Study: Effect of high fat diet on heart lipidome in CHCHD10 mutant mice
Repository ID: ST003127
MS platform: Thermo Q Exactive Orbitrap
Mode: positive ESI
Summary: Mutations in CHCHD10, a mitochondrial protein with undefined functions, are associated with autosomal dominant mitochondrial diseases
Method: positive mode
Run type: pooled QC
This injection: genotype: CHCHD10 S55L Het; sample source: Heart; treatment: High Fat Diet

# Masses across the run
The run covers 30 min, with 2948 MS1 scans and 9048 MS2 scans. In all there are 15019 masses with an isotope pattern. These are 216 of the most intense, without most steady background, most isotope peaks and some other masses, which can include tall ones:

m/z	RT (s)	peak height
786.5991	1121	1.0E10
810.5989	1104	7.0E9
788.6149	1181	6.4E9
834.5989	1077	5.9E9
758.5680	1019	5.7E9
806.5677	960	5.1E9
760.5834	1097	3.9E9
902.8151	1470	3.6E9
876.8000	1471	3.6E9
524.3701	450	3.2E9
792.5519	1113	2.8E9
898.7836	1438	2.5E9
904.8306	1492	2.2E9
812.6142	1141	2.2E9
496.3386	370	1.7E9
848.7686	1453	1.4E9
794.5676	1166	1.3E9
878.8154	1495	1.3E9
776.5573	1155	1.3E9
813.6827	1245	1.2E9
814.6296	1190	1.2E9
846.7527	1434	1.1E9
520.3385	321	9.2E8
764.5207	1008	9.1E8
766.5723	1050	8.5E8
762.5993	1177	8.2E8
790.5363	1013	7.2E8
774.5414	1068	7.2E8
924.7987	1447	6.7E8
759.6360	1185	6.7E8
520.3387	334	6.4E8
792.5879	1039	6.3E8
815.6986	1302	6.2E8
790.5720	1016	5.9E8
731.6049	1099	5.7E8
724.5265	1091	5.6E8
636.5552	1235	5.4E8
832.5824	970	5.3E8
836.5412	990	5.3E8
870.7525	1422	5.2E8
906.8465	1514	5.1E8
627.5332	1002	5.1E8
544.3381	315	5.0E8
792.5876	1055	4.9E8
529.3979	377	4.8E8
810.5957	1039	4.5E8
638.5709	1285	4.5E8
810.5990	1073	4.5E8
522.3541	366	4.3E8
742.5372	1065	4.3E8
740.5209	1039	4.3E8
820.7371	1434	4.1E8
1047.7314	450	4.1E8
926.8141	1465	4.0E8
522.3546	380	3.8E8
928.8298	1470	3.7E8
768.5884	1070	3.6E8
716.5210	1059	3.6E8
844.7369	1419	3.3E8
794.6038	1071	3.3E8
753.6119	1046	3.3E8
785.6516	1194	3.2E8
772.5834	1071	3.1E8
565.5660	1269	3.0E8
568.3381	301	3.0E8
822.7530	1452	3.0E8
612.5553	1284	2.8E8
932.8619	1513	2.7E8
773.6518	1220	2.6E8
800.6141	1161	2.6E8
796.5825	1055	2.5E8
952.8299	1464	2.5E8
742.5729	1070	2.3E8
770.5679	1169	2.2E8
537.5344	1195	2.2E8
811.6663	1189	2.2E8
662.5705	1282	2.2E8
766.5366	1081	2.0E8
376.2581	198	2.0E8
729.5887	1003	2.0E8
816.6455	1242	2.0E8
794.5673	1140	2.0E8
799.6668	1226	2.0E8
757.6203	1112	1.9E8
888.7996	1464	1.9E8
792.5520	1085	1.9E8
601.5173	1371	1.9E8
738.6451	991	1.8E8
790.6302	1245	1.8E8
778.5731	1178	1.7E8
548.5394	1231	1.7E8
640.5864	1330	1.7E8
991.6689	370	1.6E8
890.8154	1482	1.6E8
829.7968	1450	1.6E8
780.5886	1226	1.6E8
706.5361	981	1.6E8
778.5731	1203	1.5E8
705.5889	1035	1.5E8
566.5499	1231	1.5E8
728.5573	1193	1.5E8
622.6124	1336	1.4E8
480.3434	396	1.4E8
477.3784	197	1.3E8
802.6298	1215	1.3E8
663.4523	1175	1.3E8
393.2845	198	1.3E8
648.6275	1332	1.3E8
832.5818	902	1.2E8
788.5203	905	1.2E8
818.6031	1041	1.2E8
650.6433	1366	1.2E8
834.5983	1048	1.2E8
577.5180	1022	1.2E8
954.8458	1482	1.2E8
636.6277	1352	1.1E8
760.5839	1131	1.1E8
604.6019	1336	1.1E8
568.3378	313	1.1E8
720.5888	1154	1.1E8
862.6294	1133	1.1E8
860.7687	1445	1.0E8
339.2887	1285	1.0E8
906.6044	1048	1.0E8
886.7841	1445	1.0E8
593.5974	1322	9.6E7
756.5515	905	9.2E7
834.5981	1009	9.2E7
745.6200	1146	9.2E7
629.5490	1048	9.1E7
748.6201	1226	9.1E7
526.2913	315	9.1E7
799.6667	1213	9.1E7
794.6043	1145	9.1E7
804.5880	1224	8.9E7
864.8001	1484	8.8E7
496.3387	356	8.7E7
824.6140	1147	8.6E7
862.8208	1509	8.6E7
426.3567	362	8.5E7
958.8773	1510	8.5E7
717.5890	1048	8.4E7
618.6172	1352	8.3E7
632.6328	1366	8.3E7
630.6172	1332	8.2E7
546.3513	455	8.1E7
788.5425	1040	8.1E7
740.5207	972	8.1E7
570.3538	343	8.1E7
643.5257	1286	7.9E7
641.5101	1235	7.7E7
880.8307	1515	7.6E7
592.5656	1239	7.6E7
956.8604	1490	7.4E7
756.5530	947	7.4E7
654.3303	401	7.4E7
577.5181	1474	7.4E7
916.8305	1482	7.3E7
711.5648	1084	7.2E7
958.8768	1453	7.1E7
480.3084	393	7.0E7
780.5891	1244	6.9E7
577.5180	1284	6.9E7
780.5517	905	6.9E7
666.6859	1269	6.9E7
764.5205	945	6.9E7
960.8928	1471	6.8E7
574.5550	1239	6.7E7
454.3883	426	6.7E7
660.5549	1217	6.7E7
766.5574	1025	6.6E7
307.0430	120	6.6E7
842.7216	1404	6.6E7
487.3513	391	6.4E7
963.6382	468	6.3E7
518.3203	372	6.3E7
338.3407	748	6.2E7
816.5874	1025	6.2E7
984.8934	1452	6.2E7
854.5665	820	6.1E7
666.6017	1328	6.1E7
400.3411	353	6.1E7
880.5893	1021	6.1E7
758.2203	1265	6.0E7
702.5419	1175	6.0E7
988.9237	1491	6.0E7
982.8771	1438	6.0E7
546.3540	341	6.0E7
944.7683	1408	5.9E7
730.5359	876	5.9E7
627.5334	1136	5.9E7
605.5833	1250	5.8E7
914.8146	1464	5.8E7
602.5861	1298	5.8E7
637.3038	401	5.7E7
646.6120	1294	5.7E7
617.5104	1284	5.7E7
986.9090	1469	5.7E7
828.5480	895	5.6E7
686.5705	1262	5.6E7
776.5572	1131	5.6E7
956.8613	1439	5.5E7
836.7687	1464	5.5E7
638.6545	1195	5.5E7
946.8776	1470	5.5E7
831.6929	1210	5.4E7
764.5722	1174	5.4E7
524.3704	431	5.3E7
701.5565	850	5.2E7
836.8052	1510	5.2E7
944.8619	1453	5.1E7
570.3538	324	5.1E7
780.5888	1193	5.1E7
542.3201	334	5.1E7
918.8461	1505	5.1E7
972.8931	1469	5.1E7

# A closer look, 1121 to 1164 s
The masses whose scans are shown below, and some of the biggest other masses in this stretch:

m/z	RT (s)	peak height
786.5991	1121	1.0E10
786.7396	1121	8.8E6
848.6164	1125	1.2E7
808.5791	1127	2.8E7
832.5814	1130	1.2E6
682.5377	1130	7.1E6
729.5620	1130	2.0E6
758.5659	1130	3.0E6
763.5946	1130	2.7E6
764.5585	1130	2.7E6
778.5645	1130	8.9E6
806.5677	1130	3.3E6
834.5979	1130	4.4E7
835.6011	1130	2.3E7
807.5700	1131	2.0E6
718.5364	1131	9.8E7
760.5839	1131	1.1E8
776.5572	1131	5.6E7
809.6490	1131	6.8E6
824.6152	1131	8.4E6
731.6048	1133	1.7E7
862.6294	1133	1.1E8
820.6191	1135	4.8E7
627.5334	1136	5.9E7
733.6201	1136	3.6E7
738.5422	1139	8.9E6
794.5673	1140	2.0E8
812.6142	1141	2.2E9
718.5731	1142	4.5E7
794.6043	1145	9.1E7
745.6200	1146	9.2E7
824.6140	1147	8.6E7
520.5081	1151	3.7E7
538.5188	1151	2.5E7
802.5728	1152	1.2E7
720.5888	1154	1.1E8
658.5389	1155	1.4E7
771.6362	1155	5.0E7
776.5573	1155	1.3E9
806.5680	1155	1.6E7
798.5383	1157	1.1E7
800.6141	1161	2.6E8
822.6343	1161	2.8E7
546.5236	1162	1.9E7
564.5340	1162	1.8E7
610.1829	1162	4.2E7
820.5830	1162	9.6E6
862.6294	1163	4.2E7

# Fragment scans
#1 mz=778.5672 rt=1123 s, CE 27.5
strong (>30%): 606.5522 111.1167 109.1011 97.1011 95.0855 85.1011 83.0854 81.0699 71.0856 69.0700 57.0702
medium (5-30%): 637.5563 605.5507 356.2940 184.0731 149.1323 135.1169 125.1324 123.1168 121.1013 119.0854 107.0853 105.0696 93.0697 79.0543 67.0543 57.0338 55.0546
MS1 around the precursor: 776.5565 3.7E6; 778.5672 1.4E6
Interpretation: Tentative composition C43H82NNaO7P+.
Annotated peaks: 55.0546 C4H7+; 57.0338 C3H5O+; 57.0702 C4H9+; 67.0543 C5H7+; 69.0700 C5H9+; 71.0856 C5H11+; 79.0543 C6H7+; 81.0699 C6H9+; 83.0854 C6H11+; 85.1011 C6H13+; 93.0697 C7H9+; 95.0855 C7H11+; 97.1011 C7H13+; 105.0696 C8H9+; 107.0853 C8H11+; 109.1011 C8H13+; 111.1167 C8H15+; 119.0854 C9H11+; 121.1013 C9H13+; 123.1168 C9H15+; 125.1324 C9H17+; 135.1169 C10H15+; 149.1323 C11H17+; 356.2940 C24H38NO+; 605.5507 C39H73O4+

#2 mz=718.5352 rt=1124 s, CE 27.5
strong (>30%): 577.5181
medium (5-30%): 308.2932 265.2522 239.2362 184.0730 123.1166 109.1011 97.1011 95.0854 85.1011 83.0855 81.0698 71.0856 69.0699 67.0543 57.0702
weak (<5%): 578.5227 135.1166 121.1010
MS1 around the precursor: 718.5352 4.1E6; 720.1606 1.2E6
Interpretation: Ion formula C39H77NO8P+; adduct and structure open. Confidence 1.00.
Annotated peaks: 57.0702 C4H9+; 67.0543 C5H7+; 69.0699 C5H9+; 71.0856 C5H11+; 81.0698 C6H9+; 83.0855 C6H11+; 85.1011 C6H13+; 95.0854 C7H11+; 97.1011 C7H13+; 109.1011 C8H13+; 121.1010 C9H13+; 123.1166 C9H15+; 135.1166 C10H15+; 239.2362 C16H31O+; 265.2522 C18H33O+; 308.2932 C20H38NO+; 577.5181 C37H69O4+

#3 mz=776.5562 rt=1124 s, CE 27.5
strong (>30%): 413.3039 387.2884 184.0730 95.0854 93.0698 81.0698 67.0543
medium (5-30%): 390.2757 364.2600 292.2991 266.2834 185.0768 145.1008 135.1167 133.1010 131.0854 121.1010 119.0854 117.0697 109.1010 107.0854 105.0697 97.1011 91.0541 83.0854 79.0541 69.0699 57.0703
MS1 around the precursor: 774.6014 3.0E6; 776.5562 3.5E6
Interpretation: Ion formula C45H79NO7P+; adduct and structure open. Confidence 0.95. Class: Glycerophospholipids.
Annotated peaks: 57.0703 C4H9+; 67.0543 C5H7+; 69.0699 C5H9+; 79.0541 C6H7+; 81.0698 C6H9+; 83.0854 C6H11+; 91.0541 C7H7+; 93.0698 C7H9+; 95.0854 C7H11+; 97.1011 C7H13+; 105.0697 C8H9+; 107.0854 C8H11+; 109.1010 C8H13+; 117.0697 C9H9+; 119.0854 C9H11+; 121.1010 C9H13+; 131.0854 C10H11+; 133.1010 C10H13+; 135.1167 C10H15+; 145.1008 C11H13+; 266.2834 C18H36N+; 292.2991 C20H38N+; 364.2600 C18H39NO4P+; 387.2884 C25H39O3+; 390.2757 C20H41NO4P+; 413.3039 C27H41O3+

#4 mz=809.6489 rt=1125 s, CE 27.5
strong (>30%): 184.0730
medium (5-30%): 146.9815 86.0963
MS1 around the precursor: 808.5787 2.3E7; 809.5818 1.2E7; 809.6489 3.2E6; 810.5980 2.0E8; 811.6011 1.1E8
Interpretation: C47H90N2O6P+; most likely C47H89N2O6P as [M+H]+. No structure assigned. A better scan would help confirm this. Confidence 0.75. The spectrum may be mixed.
Annotated peaks: 86.0963 C5H12N+

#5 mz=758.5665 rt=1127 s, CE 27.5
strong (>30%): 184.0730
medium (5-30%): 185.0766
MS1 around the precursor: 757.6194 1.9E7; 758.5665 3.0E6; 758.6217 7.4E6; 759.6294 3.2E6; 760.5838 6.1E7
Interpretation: C42H81NO8P+; most likely C42H80NO8P as [M+H]+. No structure assigned. Confidence 0.94. Class: Glycerophospholipids.

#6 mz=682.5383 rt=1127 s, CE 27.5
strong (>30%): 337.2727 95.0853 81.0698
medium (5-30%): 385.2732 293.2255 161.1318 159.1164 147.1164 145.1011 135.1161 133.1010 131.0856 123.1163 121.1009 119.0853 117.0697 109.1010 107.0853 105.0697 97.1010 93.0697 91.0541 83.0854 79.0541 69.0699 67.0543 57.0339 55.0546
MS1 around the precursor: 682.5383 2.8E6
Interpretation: [M+NH4]+ of DG 18:2_22:6, C43H68O5 (rule-based lipid annotation).
Annotated peaks: 55.0546 C4H7+; 57.0339 C3H5O+; 67.0543 C5H7+; 69.0699 C5H9+; 79.0541 C6H7+; 81.0698 C6H9+; 83.0854 C6H11+; 91.0541 C7H7+; 93.0697 C7H9+; 95.0853 C7H11+; 97.1010 C7H13+; 105.0697 C8H9+; 107.0853 C8H11+; 109.1010 C8H13+; 117.0697 C9H9+; 119.0853 C9H11+; 121.1009 C9H13+; 123.1163 C9H15+; 131.0856 C10H11+; 133.1010 C10H13+; 135.1161 C10H15+; 145.1011 C11H13+; 147.1164 C11H15+; 159.1164 C12H15+; 161.1318 C12H17+; 293.2255 C22H29+; 337.2727 C21H37O3+; 385.2732 C25H37O3+

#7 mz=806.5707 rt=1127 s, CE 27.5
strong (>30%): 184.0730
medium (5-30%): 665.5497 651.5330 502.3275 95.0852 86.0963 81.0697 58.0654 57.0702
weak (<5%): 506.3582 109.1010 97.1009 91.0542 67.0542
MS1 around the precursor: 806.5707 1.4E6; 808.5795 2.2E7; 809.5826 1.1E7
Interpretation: Tentative composition C46H81NO8P+. Confidence 0.90. Class: Glycerophospholipids. A better scan would help confirm this.
Annotated peaks: 57.0702 C4H9+; 58.0654 C3H8N+; 67.0542 C5H7+; 81.0697 C6H9+; 86.0963 C5H12N+; 91.0542 C7H7+; 95.0852 C7H11+; 97.1009 C7H13+; 109.1010 C8H13+; 502.3275 C26H49NO6P+; 506.3582 C26H53NO6P+; 665.5497 C44H73O4+

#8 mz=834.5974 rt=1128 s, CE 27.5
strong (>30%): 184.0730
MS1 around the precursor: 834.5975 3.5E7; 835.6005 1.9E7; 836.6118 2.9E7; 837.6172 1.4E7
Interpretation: C48H85NO8P+; most likely C48H84NO8P as [M+H]+. No structure assigned. Confidence 1.00.

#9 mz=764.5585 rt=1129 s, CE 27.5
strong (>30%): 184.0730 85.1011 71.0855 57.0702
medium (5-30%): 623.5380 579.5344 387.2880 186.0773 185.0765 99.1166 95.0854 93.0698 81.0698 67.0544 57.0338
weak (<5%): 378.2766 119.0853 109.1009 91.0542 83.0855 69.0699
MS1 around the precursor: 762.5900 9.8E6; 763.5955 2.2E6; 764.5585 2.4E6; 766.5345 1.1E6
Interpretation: Ion formula C44H79NO7P+; adduct and structure open. A better scan would help confirm this. Confidence 0.90.
Annotated peaks: 57.0338 C3H5O+; 57.0702 C4H9+; 67.0544 C5H7+; 69.0699 C5H9+; 71.0855 C5H11+; 81.0698 C6H9+; 83.0855 C6H11+; 85.1011 C6H13+; 91.0542 C7H7+; 93.0698 C7H9+; 95.0854 C7H11+; 99.1166 C7H15+; 109.1009 C8H13+; 119.0853 C9H11+; 378.2766 C19H41NO4P+; 387.2880 C25H39O3+; 579.5344 C37H71O4+; 623.5380 C42H71O3+

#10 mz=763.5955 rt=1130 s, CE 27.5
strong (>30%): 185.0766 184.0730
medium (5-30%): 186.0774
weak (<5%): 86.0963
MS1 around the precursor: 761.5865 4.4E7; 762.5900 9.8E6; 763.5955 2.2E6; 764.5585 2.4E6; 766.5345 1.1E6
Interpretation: Tentative composition C41H84N2O8P+. Confidence 0.68.
Annotated peaks: 86.0963 C5H12N+

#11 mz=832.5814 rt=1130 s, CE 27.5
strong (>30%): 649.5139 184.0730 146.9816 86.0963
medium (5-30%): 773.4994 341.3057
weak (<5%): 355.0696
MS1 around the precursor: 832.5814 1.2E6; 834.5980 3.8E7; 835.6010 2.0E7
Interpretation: Ion formula C46H84NNaO8P+; adduct and structure open. Confidence 0.97. Class: Glycerophospholipids.
Annotated peaks: 86.0963 C5H12N+; 146.9816 C2H5NaO4P+; 341.3057 C21H41O3+

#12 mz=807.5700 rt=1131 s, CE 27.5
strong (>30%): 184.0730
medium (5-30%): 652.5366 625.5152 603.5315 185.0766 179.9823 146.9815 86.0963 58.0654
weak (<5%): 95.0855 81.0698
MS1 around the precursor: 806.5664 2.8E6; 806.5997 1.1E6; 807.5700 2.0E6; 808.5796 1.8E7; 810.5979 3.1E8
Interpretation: Probably PC 38:6, C46H80NO8P, as [M+H]+. What was isolated is the M+1 isotope of that ion. Confidence 0.82.

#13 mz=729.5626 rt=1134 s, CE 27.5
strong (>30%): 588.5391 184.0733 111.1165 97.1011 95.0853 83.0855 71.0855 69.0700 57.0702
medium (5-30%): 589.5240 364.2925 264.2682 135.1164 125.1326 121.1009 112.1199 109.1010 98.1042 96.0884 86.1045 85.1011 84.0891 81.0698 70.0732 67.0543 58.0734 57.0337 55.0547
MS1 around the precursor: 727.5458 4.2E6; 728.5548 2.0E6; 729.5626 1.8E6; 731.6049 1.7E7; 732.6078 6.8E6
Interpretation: Tentative composition C41H79NO7P+. What was isolated is the M+1 isotope of that ion. Confidence 0.69.

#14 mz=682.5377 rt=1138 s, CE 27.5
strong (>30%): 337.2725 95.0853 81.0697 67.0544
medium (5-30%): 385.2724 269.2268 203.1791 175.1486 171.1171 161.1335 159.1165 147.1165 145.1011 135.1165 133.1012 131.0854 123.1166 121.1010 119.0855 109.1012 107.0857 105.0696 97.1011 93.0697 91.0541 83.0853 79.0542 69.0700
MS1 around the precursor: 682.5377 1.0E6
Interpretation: Tentative: DG 18:2_22:6 (C43H68O5, [M+NH4]+). Class: diacylglycerol.
Annotated peaks: 79.0542 C6H7+; 81.0697 C6H9+; 83.0853 C6H11+; 93.0697 C7H9+; 95.0853 C7H11+; 105.0696 C8H9+; 107.0857 C8H11+; 109.1012 C8H13+; 119.0855 C9H11+; 121.1010 C9H13+; 123.1166 C9H15+; 131.0854 C10H11+; 133.1012 C10H13+; 145.1011 C11H13+; 147.1165 C11H15+; 159.1165 C12H15+; 171.1171 C13H15+; 175.1486 C13H19+; 269.2268 C20H29+; 337.2725 C21H37O3+; 385.2724 C25H37O3+

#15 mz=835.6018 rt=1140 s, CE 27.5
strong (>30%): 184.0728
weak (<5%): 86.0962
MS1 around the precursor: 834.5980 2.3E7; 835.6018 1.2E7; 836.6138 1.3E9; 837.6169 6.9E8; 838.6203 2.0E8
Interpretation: [M+H]+ of PC 40:6, C48H84NO8P. What was isolated is the M+1 isotope of that ion. Confidence 0.91.

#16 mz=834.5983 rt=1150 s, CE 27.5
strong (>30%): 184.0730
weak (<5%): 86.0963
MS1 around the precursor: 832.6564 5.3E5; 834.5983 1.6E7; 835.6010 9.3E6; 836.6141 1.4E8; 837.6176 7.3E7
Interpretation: Tentative composition C46H86NNaO8P+. This ion alone may not settle the call. Confidence 0.85.
Annotated peaks: 86.0963 C5H12N+

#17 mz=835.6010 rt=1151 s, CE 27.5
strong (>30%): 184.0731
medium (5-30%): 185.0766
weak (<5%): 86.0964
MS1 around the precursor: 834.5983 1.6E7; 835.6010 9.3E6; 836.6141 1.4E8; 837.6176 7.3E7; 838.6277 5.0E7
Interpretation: [M+H]+ of PC 40:6, C48H84NO8P. What was isolated is the M+1 isotope of that ion. Confidence 0.90.

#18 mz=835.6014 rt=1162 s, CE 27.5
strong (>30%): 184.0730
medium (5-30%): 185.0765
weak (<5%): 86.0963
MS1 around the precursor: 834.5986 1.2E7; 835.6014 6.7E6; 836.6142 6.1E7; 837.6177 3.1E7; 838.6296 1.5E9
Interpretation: [M+H]+ of PC 40:6, C48H84NO8P. What was isolated is the M+1 isotope of that ion. Confidence 0.91.

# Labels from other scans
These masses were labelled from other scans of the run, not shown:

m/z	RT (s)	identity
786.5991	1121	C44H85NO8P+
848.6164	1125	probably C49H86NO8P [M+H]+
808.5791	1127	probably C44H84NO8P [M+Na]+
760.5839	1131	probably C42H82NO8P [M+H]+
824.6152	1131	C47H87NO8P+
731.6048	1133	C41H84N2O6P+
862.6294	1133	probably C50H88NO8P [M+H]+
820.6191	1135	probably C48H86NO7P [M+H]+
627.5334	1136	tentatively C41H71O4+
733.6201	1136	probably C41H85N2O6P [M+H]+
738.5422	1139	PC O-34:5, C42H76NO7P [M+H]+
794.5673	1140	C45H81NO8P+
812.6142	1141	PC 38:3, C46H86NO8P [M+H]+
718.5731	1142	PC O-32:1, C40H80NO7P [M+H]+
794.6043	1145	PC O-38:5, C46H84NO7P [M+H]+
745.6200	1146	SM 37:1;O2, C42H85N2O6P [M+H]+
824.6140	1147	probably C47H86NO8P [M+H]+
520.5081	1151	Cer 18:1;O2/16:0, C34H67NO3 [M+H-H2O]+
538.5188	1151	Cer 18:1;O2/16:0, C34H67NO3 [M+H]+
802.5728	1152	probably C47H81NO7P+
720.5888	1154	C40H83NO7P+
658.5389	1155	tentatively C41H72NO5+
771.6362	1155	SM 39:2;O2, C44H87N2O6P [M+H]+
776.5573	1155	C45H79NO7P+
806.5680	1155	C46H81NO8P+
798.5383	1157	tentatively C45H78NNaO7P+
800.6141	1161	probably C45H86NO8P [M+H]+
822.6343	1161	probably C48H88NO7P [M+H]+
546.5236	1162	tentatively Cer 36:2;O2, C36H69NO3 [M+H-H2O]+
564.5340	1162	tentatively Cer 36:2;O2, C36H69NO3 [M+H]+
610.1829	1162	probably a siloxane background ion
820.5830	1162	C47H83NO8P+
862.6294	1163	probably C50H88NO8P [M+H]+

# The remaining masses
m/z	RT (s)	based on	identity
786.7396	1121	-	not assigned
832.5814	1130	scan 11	C46H84NNaO8P+
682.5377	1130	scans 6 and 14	DG 18:2_22:6, C43H68O5 [M+NH4]+
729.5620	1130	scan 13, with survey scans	probably an isotope peak of 727.5462
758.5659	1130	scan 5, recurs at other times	probably C42H80NO8P [M+H]+ (perhaps background, or a peak's tail)
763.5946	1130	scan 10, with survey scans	probably an isotope peak of 760.5839, and not the ion that its scan alone suggests
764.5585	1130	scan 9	probably C44H79NO7P+
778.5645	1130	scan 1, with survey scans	probably an isotope peak of 776.5572, and not the ion that its scan alone suggests
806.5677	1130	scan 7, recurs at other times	tentatively C46H81NO8P+ (perhaps background, or a peak's tail)
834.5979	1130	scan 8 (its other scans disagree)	probably C48H84NO8P [M+H]+
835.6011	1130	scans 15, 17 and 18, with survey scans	probably an isotope peak of 834.5979
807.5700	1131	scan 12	perhaps an isotope peak of C46H81NO8P+
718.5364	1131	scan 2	C39H77NO8P+
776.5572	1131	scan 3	C45H79NO7P+
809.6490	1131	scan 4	probably C47H89N2O6P [M+H]+ (the spectrum may be mixed)